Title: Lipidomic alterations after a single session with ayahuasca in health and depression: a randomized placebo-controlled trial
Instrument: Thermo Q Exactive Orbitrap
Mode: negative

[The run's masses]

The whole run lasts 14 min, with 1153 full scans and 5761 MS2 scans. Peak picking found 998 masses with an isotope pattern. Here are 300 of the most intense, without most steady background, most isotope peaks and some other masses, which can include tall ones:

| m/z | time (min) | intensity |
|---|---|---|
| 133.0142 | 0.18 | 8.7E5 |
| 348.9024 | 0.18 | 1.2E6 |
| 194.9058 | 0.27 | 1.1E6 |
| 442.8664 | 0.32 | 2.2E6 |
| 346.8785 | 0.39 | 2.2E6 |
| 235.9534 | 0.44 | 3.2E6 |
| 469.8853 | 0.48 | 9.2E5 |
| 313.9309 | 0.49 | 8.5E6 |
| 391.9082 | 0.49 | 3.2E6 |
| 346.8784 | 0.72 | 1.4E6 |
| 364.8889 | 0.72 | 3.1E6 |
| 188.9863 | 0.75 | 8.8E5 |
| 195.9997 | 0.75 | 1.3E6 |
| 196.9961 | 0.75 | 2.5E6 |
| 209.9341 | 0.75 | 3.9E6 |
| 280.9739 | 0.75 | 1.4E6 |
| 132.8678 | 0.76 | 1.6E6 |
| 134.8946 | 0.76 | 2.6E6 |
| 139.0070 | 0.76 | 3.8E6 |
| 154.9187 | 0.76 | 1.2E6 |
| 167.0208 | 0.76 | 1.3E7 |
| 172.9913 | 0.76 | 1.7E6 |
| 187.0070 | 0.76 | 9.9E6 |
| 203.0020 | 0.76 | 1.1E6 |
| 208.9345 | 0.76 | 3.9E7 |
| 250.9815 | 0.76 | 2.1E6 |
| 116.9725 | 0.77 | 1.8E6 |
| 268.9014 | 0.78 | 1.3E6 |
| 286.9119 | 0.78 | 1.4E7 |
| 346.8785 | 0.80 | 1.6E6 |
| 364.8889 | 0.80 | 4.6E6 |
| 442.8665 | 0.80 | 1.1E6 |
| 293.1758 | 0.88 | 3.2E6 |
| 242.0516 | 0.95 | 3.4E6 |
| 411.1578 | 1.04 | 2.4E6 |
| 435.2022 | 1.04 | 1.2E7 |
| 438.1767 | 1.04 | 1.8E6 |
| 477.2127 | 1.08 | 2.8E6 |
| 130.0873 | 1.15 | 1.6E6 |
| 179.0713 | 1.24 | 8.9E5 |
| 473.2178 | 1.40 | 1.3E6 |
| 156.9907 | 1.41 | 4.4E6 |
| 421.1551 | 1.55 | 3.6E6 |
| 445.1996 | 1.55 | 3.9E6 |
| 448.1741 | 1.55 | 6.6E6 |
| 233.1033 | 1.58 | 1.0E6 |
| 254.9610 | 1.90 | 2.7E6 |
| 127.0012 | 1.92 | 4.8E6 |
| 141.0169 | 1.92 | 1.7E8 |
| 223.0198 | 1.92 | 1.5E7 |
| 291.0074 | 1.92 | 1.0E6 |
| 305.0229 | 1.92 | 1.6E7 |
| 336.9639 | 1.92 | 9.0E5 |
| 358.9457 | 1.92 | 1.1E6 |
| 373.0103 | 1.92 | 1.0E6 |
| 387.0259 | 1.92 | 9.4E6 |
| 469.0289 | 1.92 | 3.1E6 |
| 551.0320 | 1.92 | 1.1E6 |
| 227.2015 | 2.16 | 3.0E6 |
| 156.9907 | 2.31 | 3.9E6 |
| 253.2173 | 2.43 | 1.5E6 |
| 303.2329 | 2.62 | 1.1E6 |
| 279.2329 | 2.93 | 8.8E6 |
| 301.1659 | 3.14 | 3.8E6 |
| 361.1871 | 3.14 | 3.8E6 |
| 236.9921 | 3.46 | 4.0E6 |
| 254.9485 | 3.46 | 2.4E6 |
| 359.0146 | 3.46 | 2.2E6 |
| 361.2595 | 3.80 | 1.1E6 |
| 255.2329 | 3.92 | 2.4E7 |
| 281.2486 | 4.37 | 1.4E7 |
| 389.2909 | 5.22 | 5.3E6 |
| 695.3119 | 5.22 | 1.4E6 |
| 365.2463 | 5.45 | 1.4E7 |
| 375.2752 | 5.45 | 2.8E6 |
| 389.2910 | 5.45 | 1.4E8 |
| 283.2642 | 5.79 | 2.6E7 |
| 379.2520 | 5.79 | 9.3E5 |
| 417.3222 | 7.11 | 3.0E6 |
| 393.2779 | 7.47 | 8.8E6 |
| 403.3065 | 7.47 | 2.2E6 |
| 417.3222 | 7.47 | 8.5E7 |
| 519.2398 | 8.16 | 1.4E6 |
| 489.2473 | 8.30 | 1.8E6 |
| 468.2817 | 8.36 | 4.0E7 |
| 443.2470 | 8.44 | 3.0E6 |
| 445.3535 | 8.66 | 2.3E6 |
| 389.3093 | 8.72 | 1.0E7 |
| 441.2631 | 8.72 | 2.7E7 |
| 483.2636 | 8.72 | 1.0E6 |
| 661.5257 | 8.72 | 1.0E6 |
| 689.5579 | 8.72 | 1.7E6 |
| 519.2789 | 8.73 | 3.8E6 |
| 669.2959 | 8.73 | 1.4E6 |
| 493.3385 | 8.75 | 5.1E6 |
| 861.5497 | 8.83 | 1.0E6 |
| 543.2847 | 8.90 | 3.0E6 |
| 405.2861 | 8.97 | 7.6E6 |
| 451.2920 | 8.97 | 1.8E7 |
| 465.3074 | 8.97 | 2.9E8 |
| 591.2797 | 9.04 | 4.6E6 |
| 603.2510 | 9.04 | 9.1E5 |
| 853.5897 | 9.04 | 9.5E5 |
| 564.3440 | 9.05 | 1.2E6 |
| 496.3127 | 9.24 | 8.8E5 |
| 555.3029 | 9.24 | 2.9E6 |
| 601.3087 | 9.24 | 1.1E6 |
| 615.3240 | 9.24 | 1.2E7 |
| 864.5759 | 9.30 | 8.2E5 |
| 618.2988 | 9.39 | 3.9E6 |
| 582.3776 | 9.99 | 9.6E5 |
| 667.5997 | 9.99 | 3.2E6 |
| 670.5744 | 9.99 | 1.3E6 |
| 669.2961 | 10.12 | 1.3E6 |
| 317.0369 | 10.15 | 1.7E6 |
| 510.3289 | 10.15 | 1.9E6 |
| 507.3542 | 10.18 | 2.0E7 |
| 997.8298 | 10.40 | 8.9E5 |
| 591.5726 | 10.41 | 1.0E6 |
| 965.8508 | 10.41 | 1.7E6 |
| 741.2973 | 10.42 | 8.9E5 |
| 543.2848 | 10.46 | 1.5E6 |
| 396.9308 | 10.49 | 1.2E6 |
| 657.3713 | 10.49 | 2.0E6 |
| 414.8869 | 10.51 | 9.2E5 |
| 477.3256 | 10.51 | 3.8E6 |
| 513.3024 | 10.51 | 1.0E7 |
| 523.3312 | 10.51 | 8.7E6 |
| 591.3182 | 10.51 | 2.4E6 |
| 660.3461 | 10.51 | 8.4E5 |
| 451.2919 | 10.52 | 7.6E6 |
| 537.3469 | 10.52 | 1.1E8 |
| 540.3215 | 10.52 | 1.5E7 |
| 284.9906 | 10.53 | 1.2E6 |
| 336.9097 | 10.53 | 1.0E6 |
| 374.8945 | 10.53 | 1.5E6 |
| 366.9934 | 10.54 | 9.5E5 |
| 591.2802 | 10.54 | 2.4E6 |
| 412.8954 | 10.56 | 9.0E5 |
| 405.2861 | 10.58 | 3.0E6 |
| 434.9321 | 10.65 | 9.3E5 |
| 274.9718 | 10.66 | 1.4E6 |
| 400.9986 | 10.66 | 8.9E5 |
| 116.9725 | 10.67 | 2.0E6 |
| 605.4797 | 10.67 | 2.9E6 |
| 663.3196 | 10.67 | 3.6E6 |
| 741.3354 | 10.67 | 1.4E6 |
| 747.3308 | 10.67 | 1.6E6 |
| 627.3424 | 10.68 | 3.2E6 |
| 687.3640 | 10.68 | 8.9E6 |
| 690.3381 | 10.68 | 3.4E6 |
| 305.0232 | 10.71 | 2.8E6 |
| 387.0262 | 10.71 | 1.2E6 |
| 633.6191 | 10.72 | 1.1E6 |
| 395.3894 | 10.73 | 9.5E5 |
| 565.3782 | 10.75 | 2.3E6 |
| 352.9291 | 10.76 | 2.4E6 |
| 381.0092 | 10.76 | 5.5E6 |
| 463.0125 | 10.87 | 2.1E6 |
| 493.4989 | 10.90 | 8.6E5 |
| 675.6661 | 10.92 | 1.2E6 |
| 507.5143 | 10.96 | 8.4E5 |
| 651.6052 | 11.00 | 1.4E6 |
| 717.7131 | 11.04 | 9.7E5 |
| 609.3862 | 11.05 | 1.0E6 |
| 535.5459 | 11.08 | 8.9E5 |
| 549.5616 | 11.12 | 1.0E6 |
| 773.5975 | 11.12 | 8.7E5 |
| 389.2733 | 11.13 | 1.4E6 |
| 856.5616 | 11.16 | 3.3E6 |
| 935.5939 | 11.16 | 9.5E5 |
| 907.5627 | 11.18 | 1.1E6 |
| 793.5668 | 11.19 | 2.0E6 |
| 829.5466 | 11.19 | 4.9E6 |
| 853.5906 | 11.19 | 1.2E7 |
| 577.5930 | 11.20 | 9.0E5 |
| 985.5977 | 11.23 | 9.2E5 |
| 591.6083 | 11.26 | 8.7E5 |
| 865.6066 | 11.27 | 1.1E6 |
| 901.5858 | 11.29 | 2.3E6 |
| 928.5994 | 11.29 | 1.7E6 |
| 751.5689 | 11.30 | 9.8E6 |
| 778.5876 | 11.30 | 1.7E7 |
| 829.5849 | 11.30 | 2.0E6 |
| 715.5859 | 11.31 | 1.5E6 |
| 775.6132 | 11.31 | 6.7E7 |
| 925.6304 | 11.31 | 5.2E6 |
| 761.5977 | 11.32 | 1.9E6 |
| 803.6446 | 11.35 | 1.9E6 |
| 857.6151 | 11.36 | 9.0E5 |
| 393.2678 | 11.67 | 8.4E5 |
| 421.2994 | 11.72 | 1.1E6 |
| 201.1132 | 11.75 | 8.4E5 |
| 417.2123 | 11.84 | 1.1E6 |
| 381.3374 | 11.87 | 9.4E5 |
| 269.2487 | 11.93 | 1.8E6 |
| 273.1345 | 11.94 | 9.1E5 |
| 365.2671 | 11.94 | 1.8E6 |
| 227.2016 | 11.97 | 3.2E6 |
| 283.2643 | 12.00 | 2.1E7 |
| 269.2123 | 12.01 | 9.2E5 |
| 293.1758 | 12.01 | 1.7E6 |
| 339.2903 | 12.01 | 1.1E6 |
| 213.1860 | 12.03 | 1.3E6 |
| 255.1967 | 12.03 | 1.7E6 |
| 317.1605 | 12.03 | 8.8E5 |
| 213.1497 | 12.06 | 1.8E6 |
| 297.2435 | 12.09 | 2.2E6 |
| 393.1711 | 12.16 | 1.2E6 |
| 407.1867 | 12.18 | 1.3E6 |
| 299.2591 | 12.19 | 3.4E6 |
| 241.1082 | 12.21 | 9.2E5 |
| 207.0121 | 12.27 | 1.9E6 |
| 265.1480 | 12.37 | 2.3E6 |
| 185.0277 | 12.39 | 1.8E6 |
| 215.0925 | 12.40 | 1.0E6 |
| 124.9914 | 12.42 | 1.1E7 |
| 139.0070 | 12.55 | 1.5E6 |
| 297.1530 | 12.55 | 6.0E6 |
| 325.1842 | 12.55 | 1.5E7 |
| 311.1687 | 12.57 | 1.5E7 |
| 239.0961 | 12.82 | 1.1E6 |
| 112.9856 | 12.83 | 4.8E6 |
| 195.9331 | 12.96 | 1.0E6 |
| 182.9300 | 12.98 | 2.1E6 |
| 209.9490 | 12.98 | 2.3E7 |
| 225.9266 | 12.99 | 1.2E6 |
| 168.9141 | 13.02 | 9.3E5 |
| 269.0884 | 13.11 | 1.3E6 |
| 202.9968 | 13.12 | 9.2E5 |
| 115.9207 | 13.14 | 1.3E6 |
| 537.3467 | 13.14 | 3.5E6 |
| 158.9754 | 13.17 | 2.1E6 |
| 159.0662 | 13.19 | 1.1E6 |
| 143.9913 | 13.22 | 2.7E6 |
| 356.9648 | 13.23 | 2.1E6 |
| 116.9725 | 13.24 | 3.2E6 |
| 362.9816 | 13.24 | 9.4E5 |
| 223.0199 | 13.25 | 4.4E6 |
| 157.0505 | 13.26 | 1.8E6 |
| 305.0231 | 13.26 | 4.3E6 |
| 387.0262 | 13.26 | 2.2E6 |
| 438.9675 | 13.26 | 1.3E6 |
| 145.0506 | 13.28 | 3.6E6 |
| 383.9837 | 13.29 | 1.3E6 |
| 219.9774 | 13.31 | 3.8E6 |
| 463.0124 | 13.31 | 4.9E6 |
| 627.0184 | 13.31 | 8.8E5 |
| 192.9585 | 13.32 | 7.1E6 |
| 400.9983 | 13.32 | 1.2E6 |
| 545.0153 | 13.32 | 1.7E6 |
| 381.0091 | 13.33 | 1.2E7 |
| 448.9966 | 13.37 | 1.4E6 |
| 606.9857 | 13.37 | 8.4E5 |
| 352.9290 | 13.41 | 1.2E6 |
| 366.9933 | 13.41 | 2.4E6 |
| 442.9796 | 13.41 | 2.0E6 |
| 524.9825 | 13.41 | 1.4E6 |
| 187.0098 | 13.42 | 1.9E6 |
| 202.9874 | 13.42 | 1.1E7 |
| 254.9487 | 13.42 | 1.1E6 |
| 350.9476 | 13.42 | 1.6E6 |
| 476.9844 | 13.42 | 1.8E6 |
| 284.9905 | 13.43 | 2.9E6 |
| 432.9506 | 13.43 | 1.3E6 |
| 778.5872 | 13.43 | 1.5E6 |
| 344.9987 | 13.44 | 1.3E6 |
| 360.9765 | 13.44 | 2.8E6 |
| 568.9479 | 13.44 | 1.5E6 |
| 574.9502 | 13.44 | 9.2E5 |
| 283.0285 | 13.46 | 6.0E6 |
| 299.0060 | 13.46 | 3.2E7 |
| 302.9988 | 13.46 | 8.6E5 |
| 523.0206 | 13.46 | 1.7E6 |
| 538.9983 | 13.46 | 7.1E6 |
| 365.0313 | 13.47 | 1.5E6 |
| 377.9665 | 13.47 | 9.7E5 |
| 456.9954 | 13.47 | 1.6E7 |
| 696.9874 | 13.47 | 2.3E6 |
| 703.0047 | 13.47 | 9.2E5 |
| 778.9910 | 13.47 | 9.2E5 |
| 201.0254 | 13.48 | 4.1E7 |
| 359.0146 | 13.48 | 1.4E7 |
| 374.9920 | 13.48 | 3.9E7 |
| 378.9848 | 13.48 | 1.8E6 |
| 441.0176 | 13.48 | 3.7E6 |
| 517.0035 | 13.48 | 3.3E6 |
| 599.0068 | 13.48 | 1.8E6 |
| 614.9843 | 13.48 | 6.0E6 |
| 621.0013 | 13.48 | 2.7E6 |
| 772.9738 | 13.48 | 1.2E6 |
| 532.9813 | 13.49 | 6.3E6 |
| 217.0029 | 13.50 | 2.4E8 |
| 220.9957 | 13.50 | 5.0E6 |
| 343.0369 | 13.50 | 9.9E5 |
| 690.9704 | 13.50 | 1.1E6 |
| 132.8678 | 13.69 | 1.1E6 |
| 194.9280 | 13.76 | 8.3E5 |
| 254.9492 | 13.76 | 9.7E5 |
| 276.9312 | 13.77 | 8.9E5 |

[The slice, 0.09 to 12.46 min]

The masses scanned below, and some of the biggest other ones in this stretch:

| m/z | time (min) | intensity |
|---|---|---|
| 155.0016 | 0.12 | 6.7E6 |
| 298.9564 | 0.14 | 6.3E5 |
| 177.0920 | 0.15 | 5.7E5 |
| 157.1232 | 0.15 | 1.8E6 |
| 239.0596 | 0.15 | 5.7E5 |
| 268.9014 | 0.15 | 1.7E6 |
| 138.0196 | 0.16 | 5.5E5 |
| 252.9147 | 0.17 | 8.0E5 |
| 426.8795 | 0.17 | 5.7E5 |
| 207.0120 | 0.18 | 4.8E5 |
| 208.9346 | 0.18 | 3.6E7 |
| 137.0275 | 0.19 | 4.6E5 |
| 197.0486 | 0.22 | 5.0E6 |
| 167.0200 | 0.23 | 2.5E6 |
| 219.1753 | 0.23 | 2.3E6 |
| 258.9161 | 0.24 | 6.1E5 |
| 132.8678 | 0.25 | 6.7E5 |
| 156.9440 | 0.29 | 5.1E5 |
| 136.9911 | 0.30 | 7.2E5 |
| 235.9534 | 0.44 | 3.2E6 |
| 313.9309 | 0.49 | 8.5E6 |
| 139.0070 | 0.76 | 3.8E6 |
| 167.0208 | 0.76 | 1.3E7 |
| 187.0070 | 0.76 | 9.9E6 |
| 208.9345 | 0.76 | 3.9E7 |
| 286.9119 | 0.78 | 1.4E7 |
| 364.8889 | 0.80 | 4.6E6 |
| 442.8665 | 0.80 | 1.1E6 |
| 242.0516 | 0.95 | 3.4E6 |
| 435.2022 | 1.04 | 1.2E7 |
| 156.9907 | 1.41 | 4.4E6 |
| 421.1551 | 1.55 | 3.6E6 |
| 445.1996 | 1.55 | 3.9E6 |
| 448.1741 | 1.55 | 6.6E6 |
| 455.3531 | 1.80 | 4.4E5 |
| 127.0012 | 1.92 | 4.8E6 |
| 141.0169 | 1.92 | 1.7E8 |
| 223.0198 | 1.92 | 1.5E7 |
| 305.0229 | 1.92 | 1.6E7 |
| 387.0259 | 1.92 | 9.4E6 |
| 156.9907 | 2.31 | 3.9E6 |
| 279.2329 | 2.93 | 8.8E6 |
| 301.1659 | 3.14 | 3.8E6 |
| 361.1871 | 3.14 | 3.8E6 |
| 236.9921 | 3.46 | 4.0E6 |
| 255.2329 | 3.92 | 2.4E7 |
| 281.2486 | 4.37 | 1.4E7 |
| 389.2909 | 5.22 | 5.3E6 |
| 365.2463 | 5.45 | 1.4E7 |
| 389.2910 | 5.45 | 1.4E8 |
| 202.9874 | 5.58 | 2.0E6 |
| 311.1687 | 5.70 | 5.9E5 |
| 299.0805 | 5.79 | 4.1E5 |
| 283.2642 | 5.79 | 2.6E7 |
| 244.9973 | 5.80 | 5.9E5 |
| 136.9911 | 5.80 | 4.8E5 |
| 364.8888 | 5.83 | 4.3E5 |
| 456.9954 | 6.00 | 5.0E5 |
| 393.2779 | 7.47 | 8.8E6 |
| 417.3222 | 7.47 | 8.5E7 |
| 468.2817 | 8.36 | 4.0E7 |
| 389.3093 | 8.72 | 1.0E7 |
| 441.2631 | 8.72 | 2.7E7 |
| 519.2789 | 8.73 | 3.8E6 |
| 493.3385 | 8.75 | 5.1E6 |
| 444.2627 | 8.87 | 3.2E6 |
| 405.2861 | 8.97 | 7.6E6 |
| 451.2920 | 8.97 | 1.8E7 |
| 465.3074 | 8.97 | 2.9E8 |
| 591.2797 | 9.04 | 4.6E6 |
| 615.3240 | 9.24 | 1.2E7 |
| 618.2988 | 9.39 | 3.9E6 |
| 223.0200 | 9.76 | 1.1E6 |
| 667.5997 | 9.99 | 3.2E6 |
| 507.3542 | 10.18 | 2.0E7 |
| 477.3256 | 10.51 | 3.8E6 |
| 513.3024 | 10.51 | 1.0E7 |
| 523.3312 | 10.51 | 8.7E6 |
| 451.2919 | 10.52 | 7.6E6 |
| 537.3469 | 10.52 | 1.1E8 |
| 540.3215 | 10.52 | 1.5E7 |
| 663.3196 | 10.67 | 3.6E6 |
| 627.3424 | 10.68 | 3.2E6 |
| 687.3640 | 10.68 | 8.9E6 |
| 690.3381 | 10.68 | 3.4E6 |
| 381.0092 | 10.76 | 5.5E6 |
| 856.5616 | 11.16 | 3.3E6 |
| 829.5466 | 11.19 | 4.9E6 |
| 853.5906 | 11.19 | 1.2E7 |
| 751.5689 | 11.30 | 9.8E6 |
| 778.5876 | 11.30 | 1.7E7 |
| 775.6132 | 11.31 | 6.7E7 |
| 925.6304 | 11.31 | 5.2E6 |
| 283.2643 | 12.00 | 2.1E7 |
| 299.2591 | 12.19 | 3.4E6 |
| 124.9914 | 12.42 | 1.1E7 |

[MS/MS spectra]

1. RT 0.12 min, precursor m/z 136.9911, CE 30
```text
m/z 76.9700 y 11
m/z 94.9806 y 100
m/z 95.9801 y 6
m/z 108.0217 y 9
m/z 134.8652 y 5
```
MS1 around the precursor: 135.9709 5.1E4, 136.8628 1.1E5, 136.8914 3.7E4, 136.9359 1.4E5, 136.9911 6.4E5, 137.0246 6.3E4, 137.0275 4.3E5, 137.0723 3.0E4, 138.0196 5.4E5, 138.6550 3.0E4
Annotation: Likely inorganic or metal-containing ion. Confidence 0.80. The spectrum may be mixed.

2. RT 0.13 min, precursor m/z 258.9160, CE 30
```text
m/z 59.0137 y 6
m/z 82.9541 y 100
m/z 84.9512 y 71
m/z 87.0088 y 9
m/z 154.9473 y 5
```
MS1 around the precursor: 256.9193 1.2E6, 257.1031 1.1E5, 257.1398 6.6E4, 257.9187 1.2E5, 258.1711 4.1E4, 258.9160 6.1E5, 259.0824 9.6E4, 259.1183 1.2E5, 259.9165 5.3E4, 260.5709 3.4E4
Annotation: No confident formula. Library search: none.

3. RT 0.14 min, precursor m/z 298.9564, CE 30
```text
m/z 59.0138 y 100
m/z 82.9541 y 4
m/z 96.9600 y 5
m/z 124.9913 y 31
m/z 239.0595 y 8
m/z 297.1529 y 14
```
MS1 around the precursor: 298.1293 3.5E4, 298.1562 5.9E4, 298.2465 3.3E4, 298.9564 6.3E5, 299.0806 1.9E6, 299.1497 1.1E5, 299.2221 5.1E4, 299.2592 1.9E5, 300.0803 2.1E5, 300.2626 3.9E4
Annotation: Fragments with one fitting formula: 59.0138 C2H3O2-. Ranked ion formulas (unconfirmed): C9H9Cl2O5S- 0.08. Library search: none. The spectrum may be mixed.

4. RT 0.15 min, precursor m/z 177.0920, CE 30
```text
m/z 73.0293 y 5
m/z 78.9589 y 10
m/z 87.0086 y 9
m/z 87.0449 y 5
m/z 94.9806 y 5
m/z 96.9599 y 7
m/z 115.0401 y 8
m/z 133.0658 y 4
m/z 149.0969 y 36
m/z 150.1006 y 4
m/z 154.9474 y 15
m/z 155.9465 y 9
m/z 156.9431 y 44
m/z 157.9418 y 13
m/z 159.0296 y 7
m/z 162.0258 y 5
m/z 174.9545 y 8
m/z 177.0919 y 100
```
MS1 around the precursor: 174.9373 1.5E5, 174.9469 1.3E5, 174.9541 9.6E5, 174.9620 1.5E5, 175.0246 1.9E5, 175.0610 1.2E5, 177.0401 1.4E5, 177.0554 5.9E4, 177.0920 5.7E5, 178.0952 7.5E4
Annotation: Likely formula C11H14O2 ([M-H]-, ion C11H13O2-).

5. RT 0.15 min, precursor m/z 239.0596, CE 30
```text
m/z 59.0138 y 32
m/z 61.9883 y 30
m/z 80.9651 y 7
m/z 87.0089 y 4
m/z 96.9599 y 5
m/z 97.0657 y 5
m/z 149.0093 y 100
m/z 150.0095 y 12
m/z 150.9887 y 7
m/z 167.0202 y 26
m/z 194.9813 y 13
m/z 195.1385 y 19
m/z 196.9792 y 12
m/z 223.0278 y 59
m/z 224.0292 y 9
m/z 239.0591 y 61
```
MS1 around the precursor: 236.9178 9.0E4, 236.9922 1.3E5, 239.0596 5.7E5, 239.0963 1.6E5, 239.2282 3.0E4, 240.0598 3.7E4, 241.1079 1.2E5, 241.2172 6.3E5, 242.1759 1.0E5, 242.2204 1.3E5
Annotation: Fragments with one fitting formula: 59.0138 C2H3O2-. Ranked ion formulas (unconfirmed): C8H15O6S- 0.43. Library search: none.

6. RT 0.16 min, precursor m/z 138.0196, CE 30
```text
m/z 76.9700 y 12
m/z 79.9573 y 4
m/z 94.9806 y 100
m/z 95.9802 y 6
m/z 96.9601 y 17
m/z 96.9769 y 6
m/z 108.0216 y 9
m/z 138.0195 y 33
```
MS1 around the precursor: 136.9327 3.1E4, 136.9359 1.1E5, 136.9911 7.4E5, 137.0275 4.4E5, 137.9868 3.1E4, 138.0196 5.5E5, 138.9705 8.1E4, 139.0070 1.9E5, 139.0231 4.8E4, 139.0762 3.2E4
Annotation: Ion formula C6H4NO3-; adduct and structure open. Much of the strong signal is not assigned to this ion.

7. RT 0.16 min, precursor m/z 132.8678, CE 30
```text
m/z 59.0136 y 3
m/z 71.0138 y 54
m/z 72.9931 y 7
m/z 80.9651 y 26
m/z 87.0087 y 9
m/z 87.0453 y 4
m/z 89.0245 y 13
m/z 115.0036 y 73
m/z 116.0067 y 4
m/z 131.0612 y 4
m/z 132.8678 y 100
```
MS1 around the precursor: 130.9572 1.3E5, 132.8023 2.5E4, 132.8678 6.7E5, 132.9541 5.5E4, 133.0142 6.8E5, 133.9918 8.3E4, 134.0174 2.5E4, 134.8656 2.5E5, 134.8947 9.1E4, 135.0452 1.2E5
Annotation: No confident formula. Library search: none. The spectrum may be mixed.

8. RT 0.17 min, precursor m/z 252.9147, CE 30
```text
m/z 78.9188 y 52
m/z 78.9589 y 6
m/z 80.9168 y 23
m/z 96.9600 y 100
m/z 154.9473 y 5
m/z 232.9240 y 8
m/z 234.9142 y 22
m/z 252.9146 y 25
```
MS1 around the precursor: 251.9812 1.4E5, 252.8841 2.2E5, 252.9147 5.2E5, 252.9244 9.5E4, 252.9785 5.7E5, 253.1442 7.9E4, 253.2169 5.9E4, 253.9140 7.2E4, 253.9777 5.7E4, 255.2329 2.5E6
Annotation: Likely inorganic or metal-containing ion. Confidence 0.80. The spectrum may be mixed.

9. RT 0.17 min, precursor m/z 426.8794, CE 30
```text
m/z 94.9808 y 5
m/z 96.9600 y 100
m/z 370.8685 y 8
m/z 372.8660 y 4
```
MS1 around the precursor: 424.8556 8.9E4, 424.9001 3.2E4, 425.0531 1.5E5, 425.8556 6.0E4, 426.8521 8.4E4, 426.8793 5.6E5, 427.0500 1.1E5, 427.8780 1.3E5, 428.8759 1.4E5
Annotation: Likely inorganic or metal-containing ion. Confidence 0.80.

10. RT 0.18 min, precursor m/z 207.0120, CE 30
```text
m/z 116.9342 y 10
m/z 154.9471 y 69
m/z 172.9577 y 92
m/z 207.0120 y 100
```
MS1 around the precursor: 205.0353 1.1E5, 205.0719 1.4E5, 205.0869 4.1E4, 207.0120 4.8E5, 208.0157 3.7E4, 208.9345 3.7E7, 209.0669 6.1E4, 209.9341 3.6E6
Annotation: Tentative composition C10H7O3S-. A better scan would help confirm this. Much of the strong signal is not assigned to this ion.

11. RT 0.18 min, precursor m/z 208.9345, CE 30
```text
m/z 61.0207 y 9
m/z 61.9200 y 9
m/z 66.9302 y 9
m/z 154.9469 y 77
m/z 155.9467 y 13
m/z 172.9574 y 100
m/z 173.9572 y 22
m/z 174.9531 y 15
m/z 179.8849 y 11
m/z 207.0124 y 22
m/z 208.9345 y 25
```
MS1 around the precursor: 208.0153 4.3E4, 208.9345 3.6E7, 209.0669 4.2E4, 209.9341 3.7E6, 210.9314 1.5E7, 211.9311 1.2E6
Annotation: Likely inorganic or metal-containing ion. Confidence 0.80.

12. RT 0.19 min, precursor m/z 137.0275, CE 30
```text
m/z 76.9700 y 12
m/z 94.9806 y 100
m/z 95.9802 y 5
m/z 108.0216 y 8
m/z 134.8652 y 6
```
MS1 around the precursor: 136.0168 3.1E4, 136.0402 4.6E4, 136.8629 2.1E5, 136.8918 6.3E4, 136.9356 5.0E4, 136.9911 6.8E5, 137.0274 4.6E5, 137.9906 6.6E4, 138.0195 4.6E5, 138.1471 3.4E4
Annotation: Losses from the precursor: C3H6 to 94.9806. Ranked ion formulas (unconfirmed): C4H9O3S- 0.44. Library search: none. The spectrum may be mixed.

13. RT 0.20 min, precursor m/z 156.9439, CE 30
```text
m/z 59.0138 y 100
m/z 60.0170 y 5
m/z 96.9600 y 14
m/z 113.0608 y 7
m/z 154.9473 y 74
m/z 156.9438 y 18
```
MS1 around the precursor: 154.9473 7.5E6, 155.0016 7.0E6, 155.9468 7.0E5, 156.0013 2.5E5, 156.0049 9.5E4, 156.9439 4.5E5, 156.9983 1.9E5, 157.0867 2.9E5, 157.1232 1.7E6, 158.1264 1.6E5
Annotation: No confident formula. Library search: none. The spectrum may be mixed.

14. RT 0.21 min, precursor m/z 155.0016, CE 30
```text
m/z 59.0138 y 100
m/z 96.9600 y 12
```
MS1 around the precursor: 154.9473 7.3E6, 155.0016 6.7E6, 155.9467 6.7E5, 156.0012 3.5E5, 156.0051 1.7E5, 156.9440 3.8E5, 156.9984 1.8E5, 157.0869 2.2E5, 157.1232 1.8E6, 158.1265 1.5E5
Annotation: Tentative composition C3H7O5S-. This spectrum alone may not be enough to confirm it. Confidence 0.84. The spectrum may be mixed.
Peak formulas, by exact mass:
  59.0138 = C2H3O2- loss of CH4O3S
  96.9600 = HO4S- loss of C3H6O
Ranked candidates for C3H8O5S [M-H]-:
  LLQ, O=S(=O)(O)CC(O)CO: 0.45
  2,2-dihydroxypropane-1-sulfonic acid, CC(O)(O)CS(=O)(=O)O: 0.03
  other: 0.52

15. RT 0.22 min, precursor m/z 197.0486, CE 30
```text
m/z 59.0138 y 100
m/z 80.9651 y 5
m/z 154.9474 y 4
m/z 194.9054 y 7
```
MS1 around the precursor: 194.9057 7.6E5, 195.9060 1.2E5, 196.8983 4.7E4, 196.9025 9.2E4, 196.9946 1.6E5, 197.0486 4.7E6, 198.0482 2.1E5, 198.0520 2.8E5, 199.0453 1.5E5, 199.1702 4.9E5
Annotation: Ranked ion formulas (unconfirmed): C6H13O5S- 0.80. If right, neutral C6H14O5S, [M-H]-. Under C6H13O5S-: fragments: 80.9651 HO3S-, 59.0138 C2H3O2-. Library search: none.

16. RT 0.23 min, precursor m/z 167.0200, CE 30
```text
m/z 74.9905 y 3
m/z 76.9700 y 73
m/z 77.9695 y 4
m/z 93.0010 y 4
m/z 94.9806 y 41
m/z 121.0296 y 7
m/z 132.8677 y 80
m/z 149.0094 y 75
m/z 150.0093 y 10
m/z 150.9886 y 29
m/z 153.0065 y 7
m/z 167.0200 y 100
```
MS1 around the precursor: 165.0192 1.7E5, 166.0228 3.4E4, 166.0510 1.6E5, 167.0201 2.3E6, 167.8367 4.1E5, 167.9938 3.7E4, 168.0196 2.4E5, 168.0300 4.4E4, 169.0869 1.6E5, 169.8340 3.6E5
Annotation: Probably not a sample metabolite as such: magnesium adduct ion, MgC3H10NO3Cl-. A better scan would help confirm this. Confidence 0.71.

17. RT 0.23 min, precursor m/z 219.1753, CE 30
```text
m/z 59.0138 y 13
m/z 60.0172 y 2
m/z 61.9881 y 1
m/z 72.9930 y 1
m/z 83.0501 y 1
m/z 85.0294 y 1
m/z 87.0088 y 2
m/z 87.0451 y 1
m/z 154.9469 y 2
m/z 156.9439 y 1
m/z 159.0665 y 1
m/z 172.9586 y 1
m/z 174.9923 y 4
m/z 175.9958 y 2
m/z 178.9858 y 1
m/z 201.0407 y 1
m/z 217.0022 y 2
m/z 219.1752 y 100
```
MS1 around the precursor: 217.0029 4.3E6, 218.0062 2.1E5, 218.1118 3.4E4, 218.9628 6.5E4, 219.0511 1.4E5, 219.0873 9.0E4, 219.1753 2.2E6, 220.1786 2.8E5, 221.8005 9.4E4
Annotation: No confident formula. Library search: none.

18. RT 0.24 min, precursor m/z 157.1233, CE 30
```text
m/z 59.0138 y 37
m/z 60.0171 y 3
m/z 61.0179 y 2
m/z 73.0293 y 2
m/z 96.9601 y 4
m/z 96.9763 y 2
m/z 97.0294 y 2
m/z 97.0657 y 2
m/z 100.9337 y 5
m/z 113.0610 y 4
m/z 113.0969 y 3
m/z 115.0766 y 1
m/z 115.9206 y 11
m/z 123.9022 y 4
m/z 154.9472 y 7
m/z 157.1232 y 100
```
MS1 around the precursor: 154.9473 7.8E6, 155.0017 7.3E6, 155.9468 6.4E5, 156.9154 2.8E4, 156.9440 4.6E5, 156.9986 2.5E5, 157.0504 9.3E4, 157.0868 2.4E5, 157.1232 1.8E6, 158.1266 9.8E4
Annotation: Likely formula C9H18O2 ([M-H]-, ion C9H17O2-). Confidence 0.72.
Peak formulas, by exact mass:
  59.0138 = C2H3O2- loss of C7H14
  73.0293 = C3H5O2- loss of C6H12
  97.0657 = C6H9O- loss of C3H8O
  113.0610 = C6H9O2- loss of C3H8
  113.0969 = C7H13O- loss of C2H4O
  115.0766 = C6H11O2- loss of C3H6
  157.1232 = C9H17O2- (precursor)

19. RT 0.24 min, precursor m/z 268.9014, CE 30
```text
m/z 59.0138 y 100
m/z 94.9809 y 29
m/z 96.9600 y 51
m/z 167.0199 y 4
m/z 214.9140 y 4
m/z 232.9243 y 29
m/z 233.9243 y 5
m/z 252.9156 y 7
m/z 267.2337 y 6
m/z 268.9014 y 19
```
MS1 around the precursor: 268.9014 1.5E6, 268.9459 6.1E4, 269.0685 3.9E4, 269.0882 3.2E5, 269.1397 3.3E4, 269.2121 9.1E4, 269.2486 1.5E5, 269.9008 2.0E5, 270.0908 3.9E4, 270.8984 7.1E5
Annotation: Likely inorganic or metal-containing ion. Confidence 0.80.

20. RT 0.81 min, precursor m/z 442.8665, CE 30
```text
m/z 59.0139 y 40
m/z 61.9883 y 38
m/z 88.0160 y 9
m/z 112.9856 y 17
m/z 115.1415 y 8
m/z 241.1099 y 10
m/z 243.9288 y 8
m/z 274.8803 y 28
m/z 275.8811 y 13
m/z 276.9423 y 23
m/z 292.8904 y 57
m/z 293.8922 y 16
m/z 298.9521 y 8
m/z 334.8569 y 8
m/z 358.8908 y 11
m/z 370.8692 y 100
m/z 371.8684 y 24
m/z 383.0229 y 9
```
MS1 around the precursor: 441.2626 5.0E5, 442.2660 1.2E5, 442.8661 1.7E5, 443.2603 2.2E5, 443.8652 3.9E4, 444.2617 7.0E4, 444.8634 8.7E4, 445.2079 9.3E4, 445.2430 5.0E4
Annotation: Likely inorganic or metal-containing ion. Confidence 0.80. The spectrum may be mixed.

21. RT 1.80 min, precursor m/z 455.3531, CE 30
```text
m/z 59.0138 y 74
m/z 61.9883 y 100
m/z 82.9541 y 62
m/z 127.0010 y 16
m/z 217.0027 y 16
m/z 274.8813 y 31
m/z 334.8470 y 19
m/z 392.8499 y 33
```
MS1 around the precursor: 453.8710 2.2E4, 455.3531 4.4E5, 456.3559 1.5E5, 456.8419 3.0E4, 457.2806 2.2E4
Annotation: Tentative composition C30H47O3-. Much of the strong signal is not assigned to this ion.

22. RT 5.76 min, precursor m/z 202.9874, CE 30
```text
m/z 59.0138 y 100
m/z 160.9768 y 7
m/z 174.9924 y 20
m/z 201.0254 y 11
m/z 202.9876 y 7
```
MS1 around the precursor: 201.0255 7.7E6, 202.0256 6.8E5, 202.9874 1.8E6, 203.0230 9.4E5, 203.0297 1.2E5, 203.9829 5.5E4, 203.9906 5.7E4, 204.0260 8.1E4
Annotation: Losses from the precursor: CO to 174.9924. Fragments with one fitting formula: 59.0138 C2H3O2-. Ranked ion formulas (unconfirmed): C3H9O6P2- 0.15. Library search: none.

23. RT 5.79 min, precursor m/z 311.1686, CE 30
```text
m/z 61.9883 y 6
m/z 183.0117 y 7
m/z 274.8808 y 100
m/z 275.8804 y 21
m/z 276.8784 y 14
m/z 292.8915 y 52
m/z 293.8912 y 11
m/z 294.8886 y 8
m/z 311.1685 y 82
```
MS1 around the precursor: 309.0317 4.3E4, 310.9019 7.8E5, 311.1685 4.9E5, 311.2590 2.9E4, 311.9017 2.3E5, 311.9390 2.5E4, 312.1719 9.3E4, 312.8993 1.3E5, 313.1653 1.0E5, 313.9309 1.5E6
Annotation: Likely formula C17H28O3S ([M-H]-, ion C17H27O3S-). Much of the strong signal is not assigned to this ion. The spectrum may be mixed.

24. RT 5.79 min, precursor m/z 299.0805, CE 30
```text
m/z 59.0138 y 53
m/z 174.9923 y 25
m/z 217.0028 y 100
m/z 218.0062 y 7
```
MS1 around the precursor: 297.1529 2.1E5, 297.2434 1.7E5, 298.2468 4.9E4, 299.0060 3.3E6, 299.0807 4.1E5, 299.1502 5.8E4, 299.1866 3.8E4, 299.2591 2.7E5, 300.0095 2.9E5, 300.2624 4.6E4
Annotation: Ranked ion formulas (unconfirmed): C10H19O8S- 0.89; C13H16ClN2O4- 0.11. Under C10H19O8S-: assigned ions: 217.0028 C4H9O8S-, 174.9923 C2H7O7S-, 59.0138 C2H3O2-. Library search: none. The spectrum may be mixed.

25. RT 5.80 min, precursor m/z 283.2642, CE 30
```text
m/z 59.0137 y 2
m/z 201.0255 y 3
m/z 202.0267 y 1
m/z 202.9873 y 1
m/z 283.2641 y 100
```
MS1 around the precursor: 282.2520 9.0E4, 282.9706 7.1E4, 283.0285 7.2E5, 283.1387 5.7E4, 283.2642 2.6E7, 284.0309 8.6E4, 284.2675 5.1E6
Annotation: Likely formula C18H36O2 ([M-H]-, ion C18H35O2-).

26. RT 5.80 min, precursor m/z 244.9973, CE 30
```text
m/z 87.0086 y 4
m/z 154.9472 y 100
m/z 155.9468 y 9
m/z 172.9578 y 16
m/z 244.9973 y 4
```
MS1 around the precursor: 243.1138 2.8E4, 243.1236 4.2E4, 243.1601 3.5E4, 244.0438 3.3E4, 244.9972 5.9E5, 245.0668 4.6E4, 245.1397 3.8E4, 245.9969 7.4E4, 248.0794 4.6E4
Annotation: Likely inorganic or metal-containing ion. Confidence 0.80.

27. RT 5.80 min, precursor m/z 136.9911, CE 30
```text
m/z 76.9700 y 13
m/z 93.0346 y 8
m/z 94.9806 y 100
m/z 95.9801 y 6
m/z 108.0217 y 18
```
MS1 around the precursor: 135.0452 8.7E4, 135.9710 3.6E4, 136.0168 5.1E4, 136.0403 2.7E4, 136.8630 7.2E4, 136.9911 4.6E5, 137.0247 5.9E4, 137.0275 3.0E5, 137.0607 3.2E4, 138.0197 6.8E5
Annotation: Likely inorganic or metal-containing ion. Confidence 0.80. The spectrum may be mixed.

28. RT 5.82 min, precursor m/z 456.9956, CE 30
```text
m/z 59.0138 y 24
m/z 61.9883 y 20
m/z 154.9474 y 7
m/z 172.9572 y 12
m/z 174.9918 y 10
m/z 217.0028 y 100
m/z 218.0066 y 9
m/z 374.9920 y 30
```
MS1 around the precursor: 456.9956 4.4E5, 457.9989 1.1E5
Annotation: Likely metal adduct ion. Confidence 0.57.

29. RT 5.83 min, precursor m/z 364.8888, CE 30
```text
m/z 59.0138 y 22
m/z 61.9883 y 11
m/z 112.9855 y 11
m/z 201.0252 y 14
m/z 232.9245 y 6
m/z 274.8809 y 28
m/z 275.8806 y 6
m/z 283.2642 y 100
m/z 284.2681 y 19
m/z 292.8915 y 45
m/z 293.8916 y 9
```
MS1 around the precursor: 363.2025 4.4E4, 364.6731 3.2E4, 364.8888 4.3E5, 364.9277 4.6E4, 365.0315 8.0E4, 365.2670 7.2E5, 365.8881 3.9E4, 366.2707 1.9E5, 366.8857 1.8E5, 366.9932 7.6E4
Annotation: Likely inorganic or metal-containing ion. A better scan would help confirm this. Confidence 0.78. The spectrum may be mixed.

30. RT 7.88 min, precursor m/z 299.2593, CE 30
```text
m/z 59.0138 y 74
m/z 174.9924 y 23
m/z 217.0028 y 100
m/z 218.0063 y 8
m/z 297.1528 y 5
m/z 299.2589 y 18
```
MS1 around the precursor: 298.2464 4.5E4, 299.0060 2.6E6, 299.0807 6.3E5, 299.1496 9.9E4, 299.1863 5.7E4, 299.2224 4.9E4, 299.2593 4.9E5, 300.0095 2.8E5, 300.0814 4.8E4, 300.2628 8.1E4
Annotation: Tentative composition C18H35O3-. Much of the strong signal is not assigned to this ion. The spectrum may be mixed.

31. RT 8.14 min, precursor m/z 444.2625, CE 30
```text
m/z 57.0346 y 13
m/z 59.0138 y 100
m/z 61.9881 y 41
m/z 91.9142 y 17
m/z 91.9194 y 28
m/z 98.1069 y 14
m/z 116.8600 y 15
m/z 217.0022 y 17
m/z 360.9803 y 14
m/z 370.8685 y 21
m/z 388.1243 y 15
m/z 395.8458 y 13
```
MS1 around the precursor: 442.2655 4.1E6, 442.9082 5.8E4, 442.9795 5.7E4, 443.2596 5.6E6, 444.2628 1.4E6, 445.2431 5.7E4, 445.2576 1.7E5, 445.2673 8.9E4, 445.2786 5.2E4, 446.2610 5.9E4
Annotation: Fragments with one fitting formula: 59.0138 C2H3O2-, 57.0346 C3H5O-. No confident formula. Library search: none.

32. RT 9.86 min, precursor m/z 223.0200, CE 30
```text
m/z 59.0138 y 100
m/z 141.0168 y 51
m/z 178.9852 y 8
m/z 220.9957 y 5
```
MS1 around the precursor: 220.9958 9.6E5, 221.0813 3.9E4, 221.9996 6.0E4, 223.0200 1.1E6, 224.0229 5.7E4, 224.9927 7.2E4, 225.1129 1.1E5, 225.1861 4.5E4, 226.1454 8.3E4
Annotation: Probably not a sample metabolite as such: salt cluster ion, C6H9O6Na2-. Confidence 0.97.

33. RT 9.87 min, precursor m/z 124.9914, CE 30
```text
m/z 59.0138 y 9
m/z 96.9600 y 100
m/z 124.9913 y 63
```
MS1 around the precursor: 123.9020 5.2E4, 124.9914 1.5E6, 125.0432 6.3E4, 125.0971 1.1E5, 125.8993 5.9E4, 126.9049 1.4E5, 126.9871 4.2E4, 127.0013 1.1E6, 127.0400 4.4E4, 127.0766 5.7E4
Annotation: [M-H]- of C2H6O4S, probably Ethyl sulfate, CCOS(=O)(=O)O. Confidence 0.88. Class: Organic sulfuric acids and derivatives.
Peak formulas, by exact mass:
  59.0138 = C2H3O2- loss of H2O2S
  96.9600 = HO4S- hydrogen sulfate
  124.9913 = C2H5O4S- (precursor)
Ranked candidates for C2H6O4S [M-H]-:
  Ethyl sulfate, CCOS(=O)(=O)O: 0.88
  other: 0.12

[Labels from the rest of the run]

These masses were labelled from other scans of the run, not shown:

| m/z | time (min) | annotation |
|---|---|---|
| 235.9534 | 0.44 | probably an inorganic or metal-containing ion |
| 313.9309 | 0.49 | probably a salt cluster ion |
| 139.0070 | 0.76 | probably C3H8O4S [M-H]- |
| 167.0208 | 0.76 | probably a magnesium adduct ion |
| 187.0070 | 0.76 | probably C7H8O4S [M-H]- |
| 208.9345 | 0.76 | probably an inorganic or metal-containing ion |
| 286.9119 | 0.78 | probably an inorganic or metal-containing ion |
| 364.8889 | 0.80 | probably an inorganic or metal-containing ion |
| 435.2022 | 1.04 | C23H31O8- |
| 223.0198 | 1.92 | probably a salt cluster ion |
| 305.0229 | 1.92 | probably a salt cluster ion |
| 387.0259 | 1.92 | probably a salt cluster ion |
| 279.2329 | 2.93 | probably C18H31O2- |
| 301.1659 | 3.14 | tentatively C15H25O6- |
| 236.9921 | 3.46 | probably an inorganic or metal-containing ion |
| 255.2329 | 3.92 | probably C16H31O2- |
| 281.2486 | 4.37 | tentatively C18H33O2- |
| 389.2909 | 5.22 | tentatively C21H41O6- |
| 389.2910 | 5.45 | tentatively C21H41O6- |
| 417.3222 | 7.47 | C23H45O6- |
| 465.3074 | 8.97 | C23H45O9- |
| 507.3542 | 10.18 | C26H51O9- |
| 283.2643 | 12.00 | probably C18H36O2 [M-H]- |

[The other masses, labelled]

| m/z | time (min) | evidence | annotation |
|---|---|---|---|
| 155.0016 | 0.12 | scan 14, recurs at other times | tentatively C3H7O5S- (the spectrum may be mixed) (perhaps background, or a peak's tail) |
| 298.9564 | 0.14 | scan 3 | no label |
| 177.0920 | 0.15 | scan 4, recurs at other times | probably C11H14O2 [M-H]- (perhaps background, or a peak's tail) |
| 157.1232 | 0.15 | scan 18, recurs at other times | probably C9H18O2 [M-H]- (perhaps background, or a peak's tail) |
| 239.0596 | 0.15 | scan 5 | no label |
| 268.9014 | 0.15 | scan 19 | probably an inorganic or metal-containing ion |
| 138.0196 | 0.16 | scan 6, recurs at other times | probably C6H4NO3- (the spectrum may be mixed) (perhaps background, or a peak's tail) |
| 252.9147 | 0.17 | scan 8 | probably an inorganic or metal-containing ion |
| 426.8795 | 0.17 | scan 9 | probably an inorganic or metal-containing ion |
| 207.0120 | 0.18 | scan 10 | tentatively C10H7O3S- (the spectrum may be mixed) |
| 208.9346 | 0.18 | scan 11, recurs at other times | probably an inorganic or metal-containing ion (perhaps background, or a peak's tail) |
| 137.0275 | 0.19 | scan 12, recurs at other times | no label (perhaps background, or a peak's tail) |
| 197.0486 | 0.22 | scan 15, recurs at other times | no label (perhaps background, or a peak's tail) |
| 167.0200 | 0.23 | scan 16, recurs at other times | probably a magnesium adduct ion (perhaps background, or a peak's tail) |
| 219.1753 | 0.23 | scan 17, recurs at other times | no label (perhaps background, or a peak's tail) |
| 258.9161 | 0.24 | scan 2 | no label |
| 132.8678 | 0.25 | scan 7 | no label |
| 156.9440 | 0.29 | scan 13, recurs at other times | no label (perhaps background, or a peak's tail) |
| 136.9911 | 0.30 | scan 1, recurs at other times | probably an inorganic or metal-containing ion (perhaps background, or a peak's tail) |
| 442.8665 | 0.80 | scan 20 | probably an inorganic or metal-containing ion |
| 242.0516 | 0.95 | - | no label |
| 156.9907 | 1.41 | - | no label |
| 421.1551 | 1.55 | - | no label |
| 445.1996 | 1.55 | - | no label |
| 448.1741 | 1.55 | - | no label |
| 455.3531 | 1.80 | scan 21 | tentatively C30H47O3- (the spectrum may be mixed) |
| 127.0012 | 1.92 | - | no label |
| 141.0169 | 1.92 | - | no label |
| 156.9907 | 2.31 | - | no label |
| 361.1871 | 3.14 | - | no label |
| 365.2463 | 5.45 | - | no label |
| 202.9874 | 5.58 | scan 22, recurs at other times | no label (perhaps background, or a peak's tail) |
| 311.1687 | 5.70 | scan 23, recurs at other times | probably C17H28O3S [M-H]- (the spectrum may be mixed) (perhaps background, or a peak's tail) |
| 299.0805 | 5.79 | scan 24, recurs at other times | no label (perhaps background, or a peak's tail) |
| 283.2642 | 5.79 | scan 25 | probably C18H36O2 [M-H]- |
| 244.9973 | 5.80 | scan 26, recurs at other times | probably an inorganic or metal-containing ion (perhaps background, or a peak's tail) |
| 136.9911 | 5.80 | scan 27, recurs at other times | probably an inorganic or metal-containing ion (perhaps background, or a peak's tail) |
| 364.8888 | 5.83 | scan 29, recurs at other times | probably an inorganic or metal-containing ion (perhaps background, or a peak's tail) |
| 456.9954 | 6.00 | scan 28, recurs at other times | probably a metal adduct ion (perhaps background, or a peak's tail) |
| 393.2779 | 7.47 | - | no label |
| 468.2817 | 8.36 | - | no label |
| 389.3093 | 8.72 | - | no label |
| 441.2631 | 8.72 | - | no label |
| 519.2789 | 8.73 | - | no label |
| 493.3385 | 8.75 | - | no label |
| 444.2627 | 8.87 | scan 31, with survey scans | probably an isotope peak of 441.2631 |
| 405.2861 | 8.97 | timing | probably [M-H]- of the molecule that gives 465.3074 (C21H42O7) |
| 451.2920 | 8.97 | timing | probably [M+HCOO]- of the molecule that gives 465.3074 (C21H42O7) |
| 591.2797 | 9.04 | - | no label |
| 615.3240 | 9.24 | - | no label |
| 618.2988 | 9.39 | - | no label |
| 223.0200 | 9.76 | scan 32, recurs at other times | probably a salt cluster ion (perhaps background, or a peak's tail) |
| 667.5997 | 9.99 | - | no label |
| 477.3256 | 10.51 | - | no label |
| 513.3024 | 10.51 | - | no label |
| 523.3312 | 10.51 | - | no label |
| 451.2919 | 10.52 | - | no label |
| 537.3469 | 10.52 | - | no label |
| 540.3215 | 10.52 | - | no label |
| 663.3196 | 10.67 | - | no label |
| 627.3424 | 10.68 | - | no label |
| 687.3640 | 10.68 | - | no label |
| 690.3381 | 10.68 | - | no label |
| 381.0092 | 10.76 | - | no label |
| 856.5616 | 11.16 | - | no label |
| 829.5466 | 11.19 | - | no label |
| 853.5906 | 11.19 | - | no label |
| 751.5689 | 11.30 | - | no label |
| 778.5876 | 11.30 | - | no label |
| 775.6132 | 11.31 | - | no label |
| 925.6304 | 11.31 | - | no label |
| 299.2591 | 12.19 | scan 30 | tentatively C18H35O3- (the spectrum may be mixed) |
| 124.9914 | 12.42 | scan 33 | likely Ethyl sulfate, C2H6O4S [M-H]- |

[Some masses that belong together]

- At 8.97 min, 3 masses probably come from one molecule, C21H42O7: 465.3074 [M+CH3COO]-, 405.2861 [M-H]- and 451.2920 [M+HCOO]-.